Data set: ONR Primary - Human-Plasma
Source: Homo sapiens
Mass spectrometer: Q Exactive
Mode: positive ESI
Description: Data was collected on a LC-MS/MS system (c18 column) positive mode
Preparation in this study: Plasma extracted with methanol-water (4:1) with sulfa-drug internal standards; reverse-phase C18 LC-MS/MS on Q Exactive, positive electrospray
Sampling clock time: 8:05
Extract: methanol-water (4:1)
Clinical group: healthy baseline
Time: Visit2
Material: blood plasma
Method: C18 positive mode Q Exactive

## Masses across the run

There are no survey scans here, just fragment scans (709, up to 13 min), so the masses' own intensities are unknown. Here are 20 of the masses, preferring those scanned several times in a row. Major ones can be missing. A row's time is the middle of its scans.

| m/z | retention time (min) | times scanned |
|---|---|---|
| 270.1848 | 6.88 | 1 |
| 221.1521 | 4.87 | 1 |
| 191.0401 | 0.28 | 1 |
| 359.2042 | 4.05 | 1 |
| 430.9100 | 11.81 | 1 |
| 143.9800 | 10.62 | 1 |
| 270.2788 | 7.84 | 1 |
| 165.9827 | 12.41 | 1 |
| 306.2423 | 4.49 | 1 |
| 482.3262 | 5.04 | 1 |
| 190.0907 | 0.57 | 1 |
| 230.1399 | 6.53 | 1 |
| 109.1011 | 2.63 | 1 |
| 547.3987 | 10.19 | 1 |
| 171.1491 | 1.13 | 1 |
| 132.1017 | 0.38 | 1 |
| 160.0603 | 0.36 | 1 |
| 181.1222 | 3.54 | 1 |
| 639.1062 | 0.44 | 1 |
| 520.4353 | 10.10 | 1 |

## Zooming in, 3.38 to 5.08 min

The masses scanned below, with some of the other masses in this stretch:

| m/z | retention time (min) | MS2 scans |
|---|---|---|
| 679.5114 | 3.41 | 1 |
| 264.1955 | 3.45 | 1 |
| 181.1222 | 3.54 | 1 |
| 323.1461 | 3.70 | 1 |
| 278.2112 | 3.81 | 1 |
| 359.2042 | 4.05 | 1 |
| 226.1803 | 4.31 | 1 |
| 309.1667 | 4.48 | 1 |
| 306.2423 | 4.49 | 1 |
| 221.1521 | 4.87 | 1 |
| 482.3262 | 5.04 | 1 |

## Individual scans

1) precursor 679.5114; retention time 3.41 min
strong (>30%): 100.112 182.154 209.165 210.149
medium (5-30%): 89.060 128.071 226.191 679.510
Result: Tentatively O=C1CCCCC(=O)NCCCCCCNC(=O)CCCCC(=O)NCCCCCCNC(=O)CCCCC(=O)NCCCCCCN1 or a related isomer (C36H66N6O6, [M+H]+).
Candidates for C36H66N6O6 [M+H]+, with the chance of each:
O=C1CCCCC(=O)NCCCCCCNC(=O)CCCCC(=O)NCCCCCCNC(=O)CCCCC(=O)NCCCCCCN1, p=38%
CC(C)CC1CNC(=O)CCCCC(=O)NC(CC(C)C)CNC(=O)CCCCC(=O)NC(CC(C)C)CNC(=O)CCCCC(=O)N1 (in silico), p=6%
none of these, p=56%
Peaks:
679.510 C36H67N6O6+ (precursor)
226.191 C12H24N3O+
210.149 C12H20NO2+
209.165 C12H21N2O+
182.154 C11H20NO+
128.071 C6H10NO2+
100.112 C6H14N+

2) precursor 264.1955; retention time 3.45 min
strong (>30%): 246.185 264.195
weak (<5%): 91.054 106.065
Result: Ion C16H26NO2+, likely [M+H]+ of C16H25NO2; structure open.
Candidates for C16H25NO2 [M+H]+, with the chance of each:
Fawcettimine, CC1CC2CC(=O)C3CCCN4CCCC23C4(O)C1, p=23%
Lycodoline, CC1CC2CC(=O)C3CCCN4CCCC2(O)C34C1, p=12%
CC1CC2CC(=O)C3CCCN4CC(O)CC2C34C1, p=10%
none of these, p=55%
Peaks:
264.195 C16H26NO2+ (precursor)
246.185 C16H24NO+ (loss of H2O)
106.065 C7H8N+ (loss of C9H18O2)
91.054 C7H7+ (loss of C9H19NO2)

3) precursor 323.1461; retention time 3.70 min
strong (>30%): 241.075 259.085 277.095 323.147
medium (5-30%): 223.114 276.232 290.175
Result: Ion formula probably C15H24NaO6+. Another ion of the same compound would help confirm this. Much of the strong signal is not assigned to this ion.

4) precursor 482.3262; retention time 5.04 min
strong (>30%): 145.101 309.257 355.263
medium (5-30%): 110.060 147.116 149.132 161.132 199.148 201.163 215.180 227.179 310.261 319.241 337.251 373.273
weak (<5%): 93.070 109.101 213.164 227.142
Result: Ion C30H44NO4+, likely [M+H]+ of C30H43NO4; structure open. Likely class: Steroids and steroid derivatives.
Candidates for C30H43NO4 [M+H]+, with the chance of each:
CC(CCC(=O)Nc1ccccc1O)C1CCC2C3CCC4CC(O)CCC4(C)C3CC(=O)C12C (in silico), p=7%
CC(CCC(=O)Nc1ccc(O)cc1)C1CCC2C3CCC4CC(O)CCC4(C)C3CC(=O)C12C (in silico), p=6%
none of these, p=87%
Peaks:
373.273 C24H37O3+ (loss of C6H7NO)
355.263 C24H35O2+ (loss of C6H9NO2)
337.251 C24H33O+ (loss of C6H11NO3)
319.241 C24H31+ (loss of C6H13NO4)
309.257 C23H33+ (loss of C7H11NO4)
227.179 C17H23+
227.142 C16H19O+
215.180 C16H23+
213.164 C16H21+
201.163 C15H21+
199.148 C15H19+
161.132 C12H17+
149.132 C11H17+
147.116 C11H15+
145.101 C11H13+
110.060 C6H8NO+
109.101 C8H13+
93.070 C7H9+

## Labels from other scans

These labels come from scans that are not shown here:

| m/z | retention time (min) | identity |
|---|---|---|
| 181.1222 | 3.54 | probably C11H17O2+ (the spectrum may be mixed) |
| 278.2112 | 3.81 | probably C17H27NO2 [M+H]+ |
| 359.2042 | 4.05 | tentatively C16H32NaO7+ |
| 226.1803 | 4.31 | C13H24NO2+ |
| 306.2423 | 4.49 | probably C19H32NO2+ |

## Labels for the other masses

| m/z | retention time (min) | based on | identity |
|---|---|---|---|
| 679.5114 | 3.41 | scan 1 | tentatively O=C1CCCCC(=O)NCCCCCCNC(=O)CCCCC(=O)NCCCCCCNC(=O)CCCCC(=O)NCCCCCCN1 or an isomer, C36H66N6O6 [M+H]+, usually a lab contaminant |
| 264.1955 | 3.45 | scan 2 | probably C16H25NO2 [M+H]+ |
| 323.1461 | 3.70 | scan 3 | tentatively C15H24NaO6+ (the spectrum may be mixed) |
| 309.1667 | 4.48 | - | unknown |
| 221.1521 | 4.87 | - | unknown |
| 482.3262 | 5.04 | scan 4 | probably C30H43NO4 [M+H]+ |